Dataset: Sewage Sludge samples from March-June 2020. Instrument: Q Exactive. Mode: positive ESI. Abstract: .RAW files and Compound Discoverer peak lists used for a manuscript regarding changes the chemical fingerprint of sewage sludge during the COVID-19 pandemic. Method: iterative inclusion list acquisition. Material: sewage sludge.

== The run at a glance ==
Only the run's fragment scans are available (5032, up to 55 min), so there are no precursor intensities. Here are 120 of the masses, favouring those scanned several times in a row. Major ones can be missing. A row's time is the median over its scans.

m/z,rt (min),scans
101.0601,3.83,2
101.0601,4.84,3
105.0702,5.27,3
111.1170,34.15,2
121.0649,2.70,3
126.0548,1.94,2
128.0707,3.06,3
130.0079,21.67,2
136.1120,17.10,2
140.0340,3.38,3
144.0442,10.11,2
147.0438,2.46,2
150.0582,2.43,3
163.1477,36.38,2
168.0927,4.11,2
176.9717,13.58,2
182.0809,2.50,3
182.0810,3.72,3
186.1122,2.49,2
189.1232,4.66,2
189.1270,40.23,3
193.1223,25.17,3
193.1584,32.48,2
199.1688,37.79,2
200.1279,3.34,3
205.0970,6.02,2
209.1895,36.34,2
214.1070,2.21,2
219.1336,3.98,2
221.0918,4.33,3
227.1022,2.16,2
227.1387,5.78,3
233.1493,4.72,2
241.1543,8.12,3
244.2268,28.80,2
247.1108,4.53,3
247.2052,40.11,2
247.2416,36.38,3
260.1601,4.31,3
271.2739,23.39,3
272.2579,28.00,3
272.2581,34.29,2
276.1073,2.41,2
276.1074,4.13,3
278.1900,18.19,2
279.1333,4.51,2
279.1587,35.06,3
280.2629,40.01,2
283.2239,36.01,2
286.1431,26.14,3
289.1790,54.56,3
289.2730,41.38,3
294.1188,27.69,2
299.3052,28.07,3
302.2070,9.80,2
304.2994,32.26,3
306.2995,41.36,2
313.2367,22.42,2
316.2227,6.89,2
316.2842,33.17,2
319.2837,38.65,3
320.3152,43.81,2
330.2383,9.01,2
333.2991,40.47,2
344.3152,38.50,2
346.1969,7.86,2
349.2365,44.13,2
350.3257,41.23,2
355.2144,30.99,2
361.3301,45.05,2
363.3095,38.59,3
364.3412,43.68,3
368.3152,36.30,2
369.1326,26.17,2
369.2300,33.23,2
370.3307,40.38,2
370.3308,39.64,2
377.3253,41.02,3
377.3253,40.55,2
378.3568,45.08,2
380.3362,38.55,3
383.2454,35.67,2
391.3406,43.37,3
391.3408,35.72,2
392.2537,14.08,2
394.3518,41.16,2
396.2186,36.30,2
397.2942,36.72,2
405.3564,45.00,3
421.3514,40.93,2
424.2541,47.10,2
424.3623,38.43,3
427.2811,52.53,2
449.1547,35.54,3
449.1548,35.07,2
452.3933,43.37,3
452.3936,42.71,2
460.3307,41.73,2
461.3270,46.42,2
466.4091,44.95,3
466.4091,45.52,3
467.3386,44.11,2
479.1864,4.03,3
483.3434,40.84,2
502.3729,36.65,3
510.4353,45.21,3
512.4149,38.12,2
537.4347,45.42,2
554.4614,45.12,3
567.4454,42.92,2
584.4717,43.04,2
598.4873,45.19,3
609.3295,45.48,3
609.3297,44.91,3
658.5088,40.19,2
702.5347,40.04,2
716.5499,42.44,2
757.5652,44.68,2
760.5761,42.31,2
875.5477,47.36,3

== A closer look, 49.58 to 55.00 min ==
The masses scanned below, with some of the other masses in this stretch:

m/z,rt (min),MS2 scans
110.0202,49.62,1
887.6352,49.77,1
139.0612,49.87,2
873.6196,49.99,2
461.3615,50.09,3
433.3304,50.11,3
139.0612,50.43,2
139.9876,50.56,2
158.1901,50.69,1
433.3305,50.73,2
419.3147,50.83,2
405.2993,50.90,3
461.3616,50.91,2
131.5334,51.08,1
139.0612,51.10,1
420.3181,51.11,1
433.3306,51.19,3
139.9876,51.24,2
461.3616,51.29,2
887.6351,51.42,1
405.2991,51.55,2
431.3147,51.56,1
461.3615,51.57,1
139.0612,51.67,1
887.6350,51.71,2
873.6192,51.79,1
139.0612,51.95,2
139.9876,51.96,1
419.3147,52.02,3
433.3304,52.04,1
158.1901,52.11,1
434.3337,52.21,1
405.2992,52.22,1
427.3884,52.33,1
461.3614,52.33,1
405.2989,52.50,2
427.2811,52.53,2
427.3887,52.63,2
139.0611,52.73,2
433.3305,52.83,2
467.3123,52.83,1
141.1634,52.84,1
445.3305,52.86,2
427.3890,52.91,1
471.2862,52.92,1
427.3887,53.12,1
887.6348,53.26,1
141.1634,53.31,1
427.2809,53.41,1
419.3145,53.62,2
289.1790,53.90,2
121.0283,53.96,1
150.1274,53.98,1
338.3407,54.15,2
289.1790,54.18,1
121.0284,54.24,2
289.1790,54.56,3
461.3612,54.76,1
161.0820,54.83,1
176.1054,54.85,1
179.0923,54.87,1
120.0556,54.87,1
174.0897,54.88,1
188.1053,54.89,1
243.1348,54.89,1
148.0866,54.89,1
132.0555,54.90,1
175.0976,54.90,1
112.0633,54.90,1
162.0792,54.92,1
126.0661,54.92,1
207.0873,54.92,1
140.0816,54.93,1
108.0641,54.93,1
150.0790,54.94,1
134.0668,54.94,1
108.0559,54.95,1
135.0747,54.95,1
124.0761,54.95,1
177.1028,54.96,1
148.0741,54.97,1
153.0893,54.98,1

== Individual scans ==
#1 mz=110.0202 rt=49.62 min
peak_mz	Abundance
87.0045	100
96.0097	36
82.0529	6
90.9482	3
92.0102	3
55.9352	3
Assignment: Reads as inorganic or metal-containing ion.

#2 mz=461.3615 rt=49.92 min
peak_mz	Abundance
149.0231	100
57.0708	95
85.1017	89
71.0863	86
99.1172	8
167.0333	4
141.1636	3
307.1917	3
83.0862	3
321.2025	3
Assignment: [M+H]+ of C29H48O4; a weak lead is CC(C)CCCCCCCCOC(=O)c1ccccc1C(=O)OCCCCCCCC(C)C or something close to it. Class: Benzene and substituted derivatives.
Fragment ions:
m/z 149.0231 C8H5O3+
m/z 99.1172 C7H15+
m/z 85.1017 C6H13+
m/z 71.0863 C5H11+
m/z 57.0708 C4H9+
Chance of each structure for C29H48O4 [M+H]+:
CC(C)CCCCCCCCOC(=O)c1ccccc1C(=O)OCCCCCCCC(C)C 0.16
1-O-decyl 2-O-undecyl benzene-1,2-dicarboxylate, CCCCCCCCCCCOC(=O)c1ccccc1C(=O)OCCCCCCCCCC 0.08
CC(C)CCCCCCCCCCOC(=O)c1ccccc1C(=O)OCCCCCC(C)C 0.05
1-O-decyl 2-O-(9-methyldecyl) benzene-1,2-dicarboxylate, CCCCCCCCCCOC(=O)c1ccccc1C(=O)OCCCCCCCCC(C)C 0.04
2-O-(8-methylnonyl) 1-O-undecyl benzene-1,2-dicarboxylate, CCCCCCCCCCCOC(=O)c1ccccc1C(=O)OCCCCCCCC(C)C 0.03
something else 0.64

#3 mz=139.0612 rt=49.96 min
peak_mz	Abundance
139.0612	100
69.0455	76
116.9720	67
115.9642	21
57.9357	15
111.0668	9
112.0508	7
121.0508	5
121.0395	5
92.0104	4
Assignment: Losses from the precursor: CO to 111.0668. Small ions: 121.0508 C5H5N4+, 112.0508 C4H6N3O+, 111.0668 C4H7N4+.

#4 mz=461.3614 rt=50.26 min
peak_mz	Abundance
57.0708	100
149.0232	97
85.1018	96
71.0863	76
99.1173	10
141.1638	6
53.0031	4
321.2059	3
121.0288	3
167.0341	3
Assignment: [M+H]+ of C29H48O4; a weak lead is CC(C)CCCCCCCCOC(=O)c1ccccc1C(=O)OCCCCCCCC(C)C or something close to it.
Fragment ions:
m/z 149.0232 C8H5O3+
m/z 141.1638 C10H21+
m/z 99.1173 C7H15+
m/z 85.1018 C6H13+
m/z 71.0863 C5H11+
m/z 57.0708 C4H9+
Chance of each structure for C29H48O4 [M+H]+:
CC(C)CCCCCCCCOC(=O)c1ccccc1C(=O)OCCCCCCCC(C)C 0.16
1-O-decyl 2-O-undecyl benzene-1,2-dicarboxylate, CCCCCCCCCCCOC(=O)c1ccccc1C(=O)OCCCCCCCCCC 0.08
CC(C)CCCCCCCCCCOC(=O)c1ccccc1C(=O)OCCCCCC(C)C 0.05
1-O-decyl 2-O-(9-methyldecyl) benzene-1,2-dicarboxylate, CCCCCCCCCCOC(=O)c1ccccc1C(=O)OCCCCCCCCC(C)C 0.04
2-O-(8-methylnonyl) 1-O-undecyl benzene-1,2-dicarboxylate, CCCCCCCCCCCOC(=O)c1ccccc1C(=O)OCCCCCCCC(C)C 0.03
something else 0.64

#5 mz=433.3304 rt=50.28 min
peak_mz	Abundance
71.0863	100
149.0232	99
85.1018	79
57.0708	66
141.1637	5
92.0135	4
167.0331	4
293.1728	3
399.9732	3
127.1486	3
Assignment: Likely formula C27H44O4 ([M+H]+, ion C27H45O4+).
Fragment ions:
m/z 149.0232 C8H5O3+
m/z 141.1637 C10H21+
m/z 85.1018 C6H13+
m/z 71.0863 C5H11+
m/z 57.0708 C4H9+
Chance of each structure for C27H44O4 [M+H]+:
CC(C)CCCCCCCOC(=O)c1ccccc1C(=O)OCCCCCCC(C)C 0.14
2-O-decyl 1-O-nonyl benzene-1,2-dicarboxylate, CCCCCCCCCCOC(=O)c1ccccc1C(=O)OCCCCCCCCC 0.09
something else 0.77

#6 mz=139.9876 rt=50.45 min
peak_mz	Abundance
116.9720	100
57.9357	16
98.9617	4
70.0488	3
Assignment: Reads as inorganic or metal-containing ion.

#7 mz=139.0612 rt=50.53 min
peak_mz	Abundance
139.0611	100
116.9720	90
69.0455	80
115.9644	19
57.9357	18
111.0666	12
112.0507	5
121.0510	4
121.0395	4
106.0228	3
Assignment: Losses from the precursor: CO to 111.0666. Small ions: 112.0507 C4H6N3O+, 111.0666 C4H7N4+.

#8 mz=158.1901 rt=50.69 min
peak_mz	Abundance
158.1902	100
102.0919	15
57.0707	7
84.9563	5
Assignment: Ion formula C10H24N+; adduct and structure open.

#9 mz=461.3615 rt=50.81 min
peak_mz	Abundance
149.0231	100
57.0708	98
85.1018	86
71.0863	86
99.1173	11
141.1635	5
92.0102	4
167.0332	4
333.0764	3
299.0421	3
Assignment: [M+H]+ of C29H48O4; a weak lead is CC(C)CCCCCCCCOC(=O)c1ccccc1C(=O)OCCCCCCCC(C)C or something close to it. Class: Benzene and substituted derivatives.
Fragment ions:
m/z 149.0231 C8H5O3+
m/z 141.1635 C10H21+
m/z 99.1173 C7H15+
m/z 85.1018 C6H13+
m/z 71.0863 C5H11+
m/z 57.0708 C4H9+
Chance of each structure for C29H48O4 [M+H]+:
CC(C)CCCCCCCCOC(=O)c1ccccc1C(=O)OCCCCCCCC(C)C 0.16
1-O-decyl 2-O-undecyl benzene-1,2-dicarboxylate, CCCCCCCCCCCOC(=O)c1ccccc1C(=O)OCCCCCCCCCC 0.08
CC(C)CCCCCCCCCCOC(=O)c1ccccc1C(=O)OCCCCCC(C)C 0.05
1-O-decyl 2-O-(9-methyldecyl) benzene-1,2-dicarboxylate, CCCCCCCCCCOC(=O)c1ccccc1C(=O)OCCCCCCCCC(C)C 0.04
2-O-(8-methylnonyl) 1-O-undecyl benzene-1,2-dicarboxylate, CCCCCCCCCCCOC(=O)c1ccccc1C(=O)OCCCCCCCC(C)C 0.03
something else 0.64

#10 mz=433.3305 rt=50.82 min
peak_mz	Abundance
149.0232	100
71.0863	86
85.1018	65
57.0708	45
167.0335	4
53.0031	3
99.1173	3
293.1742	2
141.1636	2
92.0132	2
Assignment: Likely formula C27H44O4 ([M+H]+, ion C27H45O4+).
Fragment ions:
m/z 167.0335 C8H7O4+
m/z 149.0232 C8H5O3+
m/z 85.1018 C6H13+
m/z 71.0863 C5H11+
m/z 57.0708 C4H9+
Chance of each structure for C27H44O4 [M+H]+:
CC(C)CCCCCCCOC(=O)c1ccccc1C(=O)OCCCCCCC(C)C 0.14
2-O-decyl 1-O-nonyl benzene-1,2-dicarboxylate, CCCCCCCCCCOC(=O)c1ccccc1C(=O)OCCCCCCCCC 0.09
something else 0.77

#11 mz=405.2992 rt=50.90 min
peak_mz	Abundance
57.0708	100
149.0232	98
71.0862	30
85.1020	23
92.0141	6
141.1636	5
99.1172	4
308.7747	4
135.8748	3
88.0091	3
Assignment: Likely formula C25H40O4 ([M+H]+, ion C25H41O4+).
Fragment ions:
m/z 149.0232 C8H5O3+
m/z 141.1636 C10H21+
m/z 99.1172 C7H15+
m/z 85.1020 C6H13+
m/z 71.0862 C5H11+
m/z 57.0708 C4H9+
Chance of each structure for C25H40O4 [M+H]+:
1-O-heptyl 2-O-(8-methylnonyl) benzene-1,2-dicarboxylate, CCCCCCCOC(=O)c1ccccc1C(=O)OCCCCCCCC(C)C 0.20
CC(C)CCCCCCCOC(=O)c1ccccc1C(=O)OCCCCC(C)C (in silico) 0.10
CC(C)CCCCCCOC(=O)c1ccccc1C(=O)OCCCCCC(C)C 0.05
CCCCCCCCCCOC(=O)c1ccccc1C(=O)OC(C(C)C)C(C)C 0.04
something else 0.61

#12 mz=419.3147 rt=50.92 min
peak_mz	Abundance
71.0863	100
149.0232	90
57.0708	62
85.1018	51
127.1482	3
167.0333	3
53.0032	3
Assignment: Small ions: 149.0232 C8H5O3+, 85.1018 C6H13+.

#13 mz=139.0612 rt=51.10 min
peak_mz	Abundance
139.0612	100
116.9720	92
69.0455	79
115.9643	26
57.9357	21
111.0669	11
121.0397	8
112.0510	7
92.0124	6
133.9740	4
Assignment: Losses from the precursor: CO to 111.0669. Small ions: 112.0510 C4H6N3O+, 111.0669 C4H7N4+.

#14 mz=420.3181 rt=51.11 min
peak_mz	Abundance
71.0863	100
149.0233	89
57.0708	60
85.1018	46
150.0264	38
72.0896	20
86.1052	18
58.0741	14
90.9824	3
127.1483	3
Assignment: [M+H]+ of C26H42O4; a weak lead is Diisononyl phthalate, CC(C)CCCCCCOC(=O)c1ccccc1C(=O)OCCCCCCC(C)C or something close to it. The selected precursor is its M+1 isotope peak.

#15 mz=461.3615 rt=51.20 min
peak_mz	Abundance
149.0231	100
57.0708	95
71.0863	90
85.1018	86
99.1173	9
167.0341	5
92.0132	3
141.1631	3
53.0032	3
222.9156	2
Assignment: [M+H]+ of C29H48O4; a weak lead is CC(C)CCCCCCCCOC(=O)c1ccccc1C(=O)OCCCCCCCC(C)C or something close to it. Class: Benzene and substituted derivatives.
Fragment ions:
m/z 167.0341 C8H7O4+
m/z 149.0231 C8H5O3+
m/z 99.1173 C7H15+
m/z 85.1018 C6H13+
m/z 71.0863 C5H11+
m/z 57.0708 C4H9+
Chance of each structure for C29H48O4 [M+H]+:
CC(C)CCCCCCCCOC(=O)c1ccccc1C(=O)OCCCCCCCC(C)C 0.16
1-O-decyl 2-O-undecyl benzene-1,2-dicarboxylate, CCCCCCCCCCCOC(=O)c1ccccc1C(=O)OCCCCCCCCCC 0.08
CC(C)CCCCCCCCCCOC(=O)c1ccccc1C(=O)OCCCCCC(C)C 0.05
1-O-decyl 2-O-(9-methyldecyl) benzene-1,2-dicarboxylate, CCCCCCCCCCOC(=O)c1ccccc1C(=O)OCCCCCCCCC(C)C 0.04
2-O-(8-methylnonyl) 1-O-undecyl benzene-1,2-dicarboxylate, CCCCCCCCCCCOC(=O)c1ccccc1C(=O)OCCCCCCCC(C)C 0.03
something else 0.64

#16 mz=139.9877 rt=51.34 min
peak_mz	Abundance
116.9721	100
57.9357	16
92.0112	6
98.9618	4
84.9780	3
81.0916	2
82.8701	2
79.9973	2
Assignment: Reads as inorganic or metal-containing ion.

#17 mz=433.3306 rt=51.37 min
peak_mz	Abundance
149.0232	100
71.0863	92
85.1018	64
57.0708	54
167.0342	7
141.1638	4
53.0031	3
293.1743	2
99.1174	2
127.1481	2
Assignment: Likely formula C27H44O4 ([M+H]+, ion C27H45O4+).
Fragment ions:
m/z 167.0342 C8H7O4+
m/z 149.0232 C8H5O3+
m/z 85.1018 C6H13+
m/z 71.0863 C5H11+
m/z 57.0708 C4H9+
Chance of each structure for C27H44O4 [M+H]+:
CC(C)CCCCCCCOC(=O)c1ccccc1C(=O)OCCCCCCC(C)C 0.14
2-O-decyl 1-O-nonyl benzene-1,2-dicarboxylate, CCCCCCCCCCOC(=O)c1ccccc1C(=O)OCCCCCCCCC 0.09
something else 0.77

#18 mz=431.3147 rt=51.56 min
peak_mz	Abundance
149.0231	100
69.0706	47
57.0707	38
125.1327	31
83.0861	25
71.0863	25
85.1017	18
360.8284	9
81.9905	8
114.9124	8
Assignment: Likely formula C27H42O4 ([M+H]+, ion C27H43O4+).
Fragment ions:
m/z 149.0231 C8H5O3+
m/z 125.1327 C9H17+
m/z 85.1017 C6H13+
m/z 83.0861 C6H11+
m/z 71.0863 C5H11+
m/z 69.0706 C5H9+
m/z 57.0707 C4H9+
Chance of each structure for C27H42O4 [M+H]+:
CCCCCC=CCCOC(=O)c1ccccc1C(=O)OCCCCCCCCCC (in silico) 0.15
2-O-pent-4-enyl 1-O-tetradecyl benzene-1,2-dicarboxylate, C=CCCCOC(=O)c1ccccc1C(=O)OCCCCCCCCCCCCCC 0.05
C=C(C)CCOC(=O)c1ccccc1C(=O)OCCCCCCCCCCCCCC 0.05
something else 0.75

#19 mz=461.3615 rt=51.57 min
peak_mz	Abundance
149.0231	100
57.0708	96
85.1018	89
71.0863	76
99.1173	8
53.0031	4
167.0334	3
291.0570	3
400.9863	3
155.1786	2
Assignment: [M+H]+ of C29H48O4; a weak lead is CC(C)CCCCCCCCOC(=O)c1ccccc1C(=O)OCCCCCCCC(C)C or something close to it.
Fragment ions:
m/z 149.0231 C8H5O3+
m/z 99.1173 C7H15+
m/z 85.1018 C6H13+
m/z 71.0863 C5H11+
m/z 57.0708 C4H9+
m/z 53.0031 C3HO+
Chance of each structure for C29H48O4 [M+H]+:
CC(C)CCCCCCCCOC(=O)c1ccccc1C(=O)OCCCCCCCC(C)C 0.16
1-O-decyl 2-O-undecyl benzene-1,2-dicarboxylate, CCCCCCCCCCCOC(=O)c1ccccc1C(=O)OCCCCCCCCCC 0.08
CC(C)CCCCCCCCCCOC(=O)c1ccccc1C(=O)OCCCCCC(C)C 0.05
1-O-decyl 2-O-(9-methyldecyl) benzene-1,2-dicarboxylate, CCCCCCCCCCOC(=O)c1ccccc1C(=O)OCCCCCCCCC(C)C 0.04
2-O-(8-methylnonyl) 1-O-undecyl benzene-1,2-dicarboxylate, CCCCCCCCCCCOC(=O)c1ccccc1C(=O)OCCCCCCCC(C)C 0.03
something else 0.64

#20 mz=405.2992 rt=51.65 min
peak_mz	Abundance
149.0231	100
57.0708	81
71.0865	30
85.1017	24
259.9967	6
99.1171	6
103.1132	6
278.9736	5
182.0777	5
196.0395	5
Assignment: Likely formula C25H40O4 ([M+H]+, ion C25H41O4+).
Fragment ions:
m/z 149.0231 C8H5O3+
m/z 99.1171 C7H15+
m/z 85.1017 C6H13+
m/z 71.0865 C5H11+
m/z 57.0708 C4H9+
Chance of each structure for C25H40O4 [M+H]+:
1-O-heptyl 2-O-(8-methylnonyl) benzene-1,2-dicarboxylate, CCCCCCCOC(=O)c1ccccc1C(=O)OCCCCCCCC(C)C 0.20
CC(C)CCCCCCCOC(=O)c1ccccc1C(=O)OCCCCC(C)C (in silico) 0.10
CC(C)CCCCCCOC(=O)c1ccccc1C(=O)OCCCCCC(C)C 0.05
CCCCCCCCCCOC(=O)c1ccccc1C(=O)OC(C(C)C)C(C)C 0.04
something else 0.61

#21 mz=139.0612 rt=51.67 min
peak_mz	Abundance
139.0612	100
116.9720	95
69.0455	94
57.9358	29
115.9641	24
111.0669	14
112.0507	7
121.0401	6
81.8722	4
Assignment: Losses from the precursor: CO to 111.0669. Small ions: 112.0507 C4H6N3O+, 111.0669 C4H7N4+.

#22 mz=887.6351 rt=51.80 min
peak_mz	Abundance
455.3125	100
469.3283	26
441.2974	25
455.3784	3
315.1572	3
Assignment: Ion formula probably C54H88NaO8+.

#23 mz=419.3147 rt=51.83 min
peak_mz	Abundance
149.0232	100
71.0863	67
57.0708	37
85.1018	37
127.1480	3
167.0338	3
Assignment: Small ions: 149.0232 C8H5O3+, 85.1018 C6H13+.

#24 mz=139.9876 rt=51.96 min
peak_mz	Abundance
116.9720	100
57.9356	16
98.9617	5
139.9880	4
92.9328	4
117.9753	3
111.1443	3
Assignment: Reads as inorganic or metal-containing ion.

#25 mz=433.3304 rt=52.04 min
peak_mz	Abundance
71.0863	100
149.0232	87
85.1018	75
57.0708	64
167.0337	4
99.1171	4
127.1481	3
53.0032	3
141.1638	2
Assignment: Likely formula C27H44O4 ([M+H]+, ion C27H45O4+). Class: Benzene and substituted derivatives.
Fragment ions:
m/z 167.0337 C8H7O4+
m/z 149.0232 C8H5O3+
m/z 85.1018 C6H13+
m/z 71.0863 C5H11+
m/z 57.0708 C4H9+
Chance of each structure for C27H44O4 [M+H]+:
CC(C)CCCCCCCOC(=O)c1ccccc1C(=O)OCCCCCCC(C)C 0.14
2-O-decyl 1-O-nonyl benzene-1,2-dicarboxylate, CCCCCCCCCCOC(=O)c1ccccc1C(=O)OCCCCCCCCC 0.09
something else 0.77

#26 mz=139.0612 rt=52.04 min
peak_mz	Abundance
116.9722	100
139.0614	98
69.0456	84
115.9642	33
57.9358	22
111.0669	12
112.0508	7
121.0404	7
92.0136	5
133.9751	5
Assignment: Losses from the precursor: CO to 111.0669. Small ions: 112.0508 C4H6N3O+, 111.0669 C4H7N4+.

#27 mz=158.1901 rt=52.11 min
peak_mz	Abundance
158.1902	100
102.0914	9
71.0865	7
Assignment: Ion formula C10H24N+; adduct and structure open.

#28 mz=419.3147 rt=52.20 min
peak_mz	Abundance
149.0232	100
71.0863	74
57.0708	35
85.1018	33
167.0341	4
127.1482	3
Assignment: Small ions: 149.0232 C8H5O3+, 85.1018 C6H13+.

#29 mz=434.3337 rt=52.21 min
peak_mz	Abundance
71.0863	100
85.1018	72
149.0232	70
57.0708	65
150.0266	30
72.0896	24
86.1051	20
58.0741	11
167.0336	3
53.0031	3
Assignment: [M+H]+ of C27H44O4; a weak lead is CCCCCCCCCCOC(=O)c1ccccc1C(=O)OCCC(C)CC(C)(C)C or something close to it. Class: Benzene and substituted derivatives. The selected precursor is its M+1 isotope peak.

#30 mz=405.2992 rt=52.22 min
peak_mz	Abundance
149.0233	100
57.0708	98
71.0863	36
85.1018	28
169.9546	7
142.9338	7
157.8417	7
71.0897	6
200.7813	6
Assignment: Likely formula C25H40O4 ([M+H]+, ion C25H41O4+).
Fragment ions:
m/z 149.0233 C8H5O3+
m/z 85.1018 C6H13+
m/z 71.0863 C5H11+
m/z 57.0708 C4H9+
Chance of each structure for C25H40O4 [M+H]+:
1-O-heptyl 2-O-(8-methylnonyl) benzene-1,2-dicarboxylate, CCCCCCCOC(=O)c1ccccc1C(=O)OCCCCCCCC(C)C 0.20
CC(C)CCCCCCCOC(=O)c1ccccc1C(=O)OCCCCC(C)C (in silico) 0.10
CC(C)CCCCCCOC(=O)c1ccccc1C(=O)OCCCCCC(C)C 0.05
CCCCCCCCCCOC(=O)c1ccccc1C(=O)OC(C(C)C)C(C)C 0.04
something else 0.61

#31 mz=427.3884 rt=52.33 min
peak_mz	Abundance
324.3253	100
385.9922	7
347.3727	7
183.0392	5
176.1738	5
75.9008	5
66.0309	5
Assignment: Ion formula probably C25H51N2O3+. This scan alone may not settle the call.

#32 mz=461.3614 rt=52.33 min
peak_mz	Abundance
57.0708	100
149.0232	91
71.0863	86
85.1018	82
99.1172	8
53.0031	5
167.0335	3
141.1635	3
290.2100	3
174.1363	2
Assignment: [M+H]+ of C29H48O4; a weak lead is CC(C)CCCCCCCCOC(=O)c1ccccc1C(=O)OCCCCCCCC(C)C or something close to it.
Fragment ions:
m/z 149.0232 C8H5O3+
m/z 99.1172 C7H15+
m/z 85.1018 C6H13+
m/z 71.0863 C5H11+
m/z 57.0708 C4H9+
m/z 53.0031 C3HO+
Chance of each structure for C29H48O4 [M+H]+:
CC(C)CCCCCCCCOC(=O)c1ccccc1C(=O)OCCCCCCCC(C)C 0.16
1-O-decyl 2-O-undecyl benzene-1,2-dicarboxylate, CCCCCCCCCCCOC(=O)c1ccccc1C(=O)OCCCCCCCCCC 0.08
CC(C)CCCCCCCCCCOC(=O)c1ccccc1C(=O)OCCCCCC(C)C 0.05
1-O-decyl 2-O-(9-methyldecyl) benzene-1,2-dicarboxylate, CCCCCCCCCCOC(=O)c1ccccc1C(=O)OCCCCCCCCC(C)C 0.04
2-O-(8-methylnonyl) 1-O-undecyl benzene-1,2-dicarboxylate, CCCCCCCCCCCOC(=O)c1ccccc1C(=O)OCCCCCCCC(C)C 0.03
something else 0.64

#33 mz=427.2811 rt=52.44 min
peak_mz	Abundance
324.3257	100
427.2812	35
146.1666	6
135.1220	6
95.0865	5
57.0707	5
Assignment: Ion formula C25H40NaO4+; adduct and structure open. This ion alone may not settle the call. Some main peaks are unassigned, so the spectrum may be mixed.

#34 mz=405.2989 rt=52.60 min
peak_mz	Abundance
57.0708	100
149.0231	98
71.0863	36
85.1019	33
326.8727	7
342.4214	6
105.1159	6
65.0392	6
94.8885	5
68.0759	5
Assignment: Likely formula C25H40O4 ([M+H]+, ion C25H41O4+). Class: Benzene and substituted derivatives.
Fragment ions:
m/z 149.0231 C8H5O3+
m/z 85.1019 C6H13+
m/z 71.0863 C5H11+
m/z 65.0392 C5H5+
m/z 57.0708 C4H9+
Chance of each structure for C25H40O4 [M+H]+:
1-O-heptyl 2-O-(8-methylnonyl) benzene-1,2-dicarboxylate, CCCCCCCOC(=O)c1ccccc1C(=O)OCCCCCCCC(C)C 0.20
CC(C)CCCCCCCOC(=O)c1ccccc1C(=O)OCCCCC(C)C (in silico) 0.10
CC(C)CCCCCCOC(=O)c1ccccc1C(=O)OCCCCCC(C)C 0.05
CCCCCCCCCCOC(=O)c1ccccc1C(=O)OC(C(C)C)C(C)C 0.04
something else 0.61

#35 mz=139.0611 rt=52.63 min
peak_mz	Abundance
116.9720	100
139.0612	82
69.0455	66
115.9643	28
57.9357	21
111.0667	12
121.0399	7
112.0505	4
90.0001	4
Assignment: Losses from the precursor: CO to 111.0667. Small ions: 111.0667 C4H7N4+.

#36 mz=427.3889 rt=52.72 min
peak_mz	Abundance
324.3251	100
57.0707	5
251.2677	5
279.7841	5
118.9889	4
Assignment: Likely formula C25H50N2O3 ([M+H]+, ion C25H51N2O3+).

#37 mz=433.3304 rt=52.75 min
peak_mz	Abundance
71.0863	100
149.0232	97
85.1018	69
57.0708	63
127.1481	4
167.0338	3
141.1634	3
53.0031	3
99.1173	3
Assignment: Likely formula C27H44O4 ([M+H]+, ion C27H45O4+).
Fragment ions:
m/z 149.0232 C8H5O3+
m/z 85.1018 C6H13+
m/z 71.0863 C5H11+
m/z 57.0708 C4H9+
Chance of each structure for C27H44O4 [M+H]+:
CC(C)CCCCCCCOC(=O)c1ccccc1C(=O)OCCCCCCC(C)C 0.14
2-O-decyl 1-O-nonyl benzene-1,2-dicarboxylate, CCCCCCCCCCOC(=O)c1ccccc1C(=O)OCCCCCCCCC 0.09
something else 0.77

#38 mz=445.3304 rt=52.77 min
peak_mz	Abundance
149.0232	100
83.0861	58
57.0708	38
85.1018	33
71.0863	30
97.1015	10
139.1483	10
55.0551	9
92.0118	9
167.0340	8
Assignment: Likely formula C28H44O4 ([M+H]+, ion C28H45O4+).
Fragment ions:
m/z 167.0340 C8H7O4+
m/z 149.0232 C8H5O3+
m/z 139.1483 C10H19+
m/z 97.1015 C7H13+
m/z 85.1018 C6H13+
m/z 83.0861 C6H11+
m/z 71.0863 C5H11+
m/z 57.0708 C4H9+
m/z 55.0551 C4H7+

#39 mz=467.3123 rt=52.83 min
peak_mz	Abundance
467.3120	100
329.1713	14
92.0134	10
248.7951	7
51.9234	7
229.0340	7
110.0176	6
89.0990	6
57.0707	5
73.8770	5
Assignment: Ion formula probably C28H44NaO4+.

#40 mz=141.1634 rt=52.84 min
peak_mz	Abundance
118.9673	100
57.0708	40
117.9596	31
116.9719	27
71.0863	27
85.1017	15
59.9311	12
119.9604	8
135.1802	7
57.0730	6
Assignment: Ion formula C10H21+; adduct and structure open. Some main peaks are unassigned, so the spectrum may be mixed.

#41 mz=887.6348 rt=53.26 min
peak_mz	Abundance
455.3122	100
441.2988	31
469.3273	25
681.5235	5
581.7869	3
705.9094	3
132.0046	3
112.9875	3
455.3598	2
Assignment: Ion formula probably C54H88NaO8+.

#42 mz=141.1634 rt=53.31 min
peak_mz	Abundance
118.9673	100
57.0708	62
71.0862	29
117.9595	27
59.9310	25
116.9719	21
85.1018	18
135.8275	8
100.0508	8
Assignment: Ion formula C10H21+; adduct and structure open. Some main peaks are unassigned, so the spectrum may be mixed.

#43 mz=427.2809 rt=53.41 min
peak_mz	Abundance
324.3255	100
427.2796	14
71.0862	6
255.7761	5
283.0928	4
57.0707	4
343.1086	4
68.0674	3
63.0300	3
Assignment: Ion formula probably C25H40NaO4+. This ion alone may not settle the call. Some main peaks are unassigned, so the spectrum may be mixed.

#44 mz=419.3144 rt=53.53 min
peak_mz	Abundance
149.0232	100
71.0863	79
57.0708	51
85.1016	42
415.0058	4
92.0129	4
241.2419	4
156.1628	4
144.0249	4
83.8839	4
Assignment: Small ions: 149.0232 C8H5O3+, 85.1016 C6H13+.

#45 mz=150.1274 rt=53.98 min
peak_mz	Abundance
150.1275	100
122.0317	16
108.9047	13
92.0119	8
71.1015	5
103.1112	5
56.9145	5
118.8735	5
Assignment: Ion formula probably C10H16N+.

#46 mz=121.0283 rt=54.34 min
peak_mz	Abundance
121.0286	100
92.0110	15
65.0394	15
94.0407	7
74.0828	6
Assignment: Ion formula C7H5O2+; adduct and structure open. This scan alone may not settle the call.

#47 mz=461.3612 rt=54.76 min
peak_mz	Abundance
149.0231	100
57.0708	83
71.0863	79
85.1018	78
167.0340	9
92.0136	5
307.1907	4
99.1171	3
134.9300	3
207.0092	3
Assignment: [M+H]+ of C29H48O4; a weak lead is CC(C)CCCCCCCCOC(=O)c1ccccc1C(=O)OCCCCCCCC(C)C or something close to it.
Fragment ions:
m/z 167.0340 C8H7O4+
m/z 149.0231 C8H5O3+
m/z 85.1018 C6H13+
m/z 71.0863 C5H11+
m/z 57.0708 C4H9+
Chance of each structure for C29H48O4 [M+H]+:
CC(C)CCCCCCCCOC(=O)c1ccccc1C(=O)OCCCCCCCC(C)C 0.16
1-O-decyl 2-O-undecyl benzene-1,2-dicarboxylate, CCCCCCCCCCCOC(=O)c1ccccc1C(=O)OCCCCCCCCCC 0.08
CC(C)CCCCCCCCCCOC(=O)c1ccccc1C(=O)OCCCCCC(C)C 0.05
1-O-decyl 2-O-(9-methyldecyl) benzene-1,2-dicarboxylate, CCCCCCCCCCOC(=O)c1ccccc1C(=O)OCCCCCCCCC(C)C 0.04
2-O-(8-methylnonyl) 1-O-undecyl benzene-1,2-dicarboxylate, CCCCCCCCCCCOC(=O)c1ccccc1C(=O)OCCCCCCCC(C)C 0.03
something else 0.64

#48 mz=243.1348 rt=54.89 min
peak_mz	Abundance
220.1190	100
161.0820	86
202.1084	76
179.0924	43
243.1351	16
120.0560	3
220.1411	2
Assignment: Ion formula C12H15N6+; adduct and structure open. This ion alone may not settle the call.
Fragment ions:
m/z 243.1351 precursor
m/z 202.1084 C10H12N5+ (loss of C2H3N)
m/z 161.0820 C8H9N4+ (loss of C4H6N2)

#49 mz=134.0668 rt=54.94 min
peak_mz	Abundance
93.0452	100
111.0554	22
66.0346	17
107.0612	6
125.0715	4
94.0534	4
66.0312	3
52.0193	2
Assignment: No confident match or formula.

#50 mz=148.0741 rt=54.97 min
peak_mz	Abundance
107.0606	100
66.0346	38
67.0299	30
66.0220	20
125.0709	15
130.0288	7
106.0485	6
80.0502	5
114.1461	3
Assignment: Small ions: 107.0606 C6H7N2+.

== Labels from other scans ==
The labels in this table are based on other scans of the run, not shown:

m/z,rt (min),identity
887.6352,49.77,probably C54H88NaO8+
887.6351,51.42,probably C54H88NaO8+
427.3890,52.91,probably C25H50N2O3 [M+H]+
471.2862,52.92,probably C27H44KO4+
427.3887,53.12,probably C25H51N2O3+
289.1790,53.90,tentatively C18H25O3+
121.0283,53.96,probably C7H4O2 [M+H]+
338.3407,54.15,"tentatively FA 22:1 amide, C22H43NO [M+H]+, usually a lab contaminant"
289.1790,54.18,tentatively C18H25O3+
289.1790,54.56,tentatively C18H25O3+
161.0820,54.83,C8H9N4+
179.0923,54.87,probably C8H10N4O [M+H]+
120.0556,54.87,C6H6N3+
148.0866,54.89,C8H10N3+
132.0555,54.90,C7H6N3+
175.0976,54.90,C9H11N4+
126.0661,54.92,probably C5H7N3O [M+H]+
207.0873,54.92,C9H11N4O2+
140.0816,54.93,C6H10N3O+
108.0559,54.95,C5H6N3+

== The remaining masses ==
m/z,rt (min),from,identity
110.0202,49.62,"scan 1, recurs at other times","probably an inorganic or metal-containing ion (perhaps background, or a peak's tail)"
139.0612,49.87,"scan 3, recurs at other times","unknown (perhaps background, or a peak's tail)"
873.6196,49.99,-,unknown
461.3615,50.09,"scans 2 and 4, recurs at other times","tentatively CC(C)CCCCCCCCOC(=O)c1ccccc1C(=O)OCCCCCCCC(C)C or an isomer, C29H48O4 [M+H]+, usually a lab contaminant (perhaps background, or a peak's tail)"
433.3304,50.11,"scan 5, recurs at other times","probably C27H44O4 [M+H]+ (perhaps background, or a peak's tail)"
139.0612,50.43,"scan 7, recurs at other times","unknown (perhaps background, or a peak's tail)"
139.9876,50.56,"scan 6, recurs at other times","probably an inorganic or metal-containing ion (perhaps background, or a peak's tail)"
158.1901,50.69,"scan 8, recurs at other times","probably C10H24N+ (perhaps background, or a peak's tail)"
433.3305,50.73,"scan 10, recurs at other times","probably C27H44O4 [M+H]+ (perhaps background, or a peak's tail)"
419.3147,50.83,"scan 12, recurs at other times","unknown (perhaps background, or a peak's tail)"
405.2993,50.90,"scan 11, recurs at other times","probably C25H40O4 [M+H]+ (perhaps background, or a peak's tail)"
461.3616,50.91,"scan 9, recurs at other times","tentatively CC(C)CCCCCCCCOC(=O)c1ccccc1C(=O)OCCCCCCCC(C)C or an isomer, C29H48O4 [M+H]+, usually a lab contaminant (perhaps background, or a peak's tail)"
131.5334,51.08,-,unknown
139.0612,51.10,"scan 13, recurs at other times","unknown (perhaps background, or a peak's tail)"
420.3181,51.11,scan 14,perhaps an isotope peak of C26H43O4+
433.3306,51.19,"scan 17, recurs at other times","probably C27H44O4 [M+H]+ (perhaps background, or a peak's tail)"
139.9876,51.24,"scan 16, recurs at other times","probably an inorganic or metal-containing ion (perhaps background, or a peak's tail)"
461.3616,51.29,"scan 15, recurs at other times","tentatively CC(C)CCCCCCCCOC(=O)c1ccccc1C(=O)OCCCCCCCC(C)C or an isomer, C29H48O4 [M+H]+, usually a lab contaminant (perhaps background, or a peak's tail)"
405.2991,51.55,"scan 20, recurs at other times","probably C25H40O4 [M+H]+ (perhaps background, or a peak's tail)"
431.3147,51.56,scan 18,probably C27H42O4 [M+H]+
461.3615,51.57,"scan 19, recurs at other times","tentatively CC(C)CCCCCCCCOC(=O)c1ccccc1C(=O)OCCCCCCCC(C)C or an isomer, C29H48O4 [M+H]+, usually a lab contaminant (perhaps background, or a peak's tail)"
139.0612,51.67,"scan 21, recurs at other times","unknown (perhaps background, or a peak's tail)"
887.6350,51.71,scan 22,tentatively C54H88NaO8+
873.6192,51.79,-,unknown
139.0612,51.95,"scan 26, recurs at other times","unknown (perhaps background, or a peak's tail)"
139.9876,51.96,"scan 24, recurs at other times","probably an inorganic or metal-containing ion (perhaps background, or a peak's tail)"
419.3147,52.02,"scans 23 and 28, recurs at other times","unknown (perhaps background, or a peak's tail)"
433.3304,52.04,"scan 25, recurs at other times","probably C27H44O4 [M+H]+ (perhaps background, or a peak's tail)"
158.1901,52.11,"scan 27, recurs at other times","probably C10H24N+ (perhaps background, or a peak's tail)"
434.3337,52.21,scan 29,perhaps an isotope peak of C27H45O4+
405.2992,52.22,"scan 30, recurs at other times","probably C25H40O4 [M+H]+ (perhaps background, or a peak's tail)"
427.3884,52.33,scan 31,tentatively C25H51N2O3+
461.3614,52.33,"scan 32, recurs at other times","tentatively CC(C)CCCCCCCCOC(=O)c1ccccc1C(=O)OCCCCCCCC(C)C or an isomer, C29H48O4 [M+H]+, usually a lab contaminant (perhaps background, or a peak's tail)"
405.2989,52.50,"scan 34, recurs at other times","probably C25H40O4 [M+H]+ (perhaps background, or a peak's tail)"
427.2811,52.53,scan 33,probably C25H40NaO4+ (the spectrum may be mixed)
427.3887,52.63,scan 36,probably C25H50N2O3 [M+H]+
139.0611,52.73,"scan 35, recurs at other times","unknown (perhaps background, or a peak's tail)"
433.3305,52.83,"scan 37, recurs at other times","probably C27H44O4 [M+H]+ (perhaps background, or a peak's tail)"
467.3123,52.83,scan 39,tentatively C28H44NaO4+
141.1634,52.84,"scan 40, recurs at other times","probably C10H21+ (the spectrum may be mixed) (perhaps background, or a peak's tail)"
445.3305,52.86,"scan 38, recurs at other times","probably C28H44O4 [M+H]+ (perhaps background, or a peak's tail)"
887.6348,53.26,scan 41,tentatively C54H88NaO8+
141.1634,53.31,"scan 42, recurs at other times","probably C10H21+ (the spectrum may be mixed) (perhaps background, or a peak's tail)"
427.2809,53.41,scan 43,tentatively C25H40NaO4+ (the spectrum may be mixed)
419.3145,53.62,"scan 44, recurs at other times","unknown (perhaps background, or a peak's tail)"
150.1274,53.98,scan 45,tentatively C10H16N+
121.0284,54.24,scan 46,probably C7H5O2+
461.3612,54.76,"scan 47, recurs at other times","tentatively CC(C)CCCCCCCCOC(=O)c1ccccc1C(=O)OCCCCCCCC(C)C or an isomer, C29H48O4 [M+H]+, usually a lab contaminant (perhaps background, or a peak's tail)"
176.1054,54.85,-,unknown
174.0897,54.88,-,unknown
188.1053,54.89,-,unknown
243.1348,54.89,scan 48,probably C12H15N6+
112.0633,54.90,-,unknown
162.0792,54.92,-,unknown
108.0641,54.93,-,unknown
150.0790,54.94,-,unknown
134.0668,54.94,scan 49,unknown
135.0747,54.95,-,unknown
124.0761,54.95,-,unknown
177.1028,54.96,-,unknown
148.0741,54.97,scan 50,unknown
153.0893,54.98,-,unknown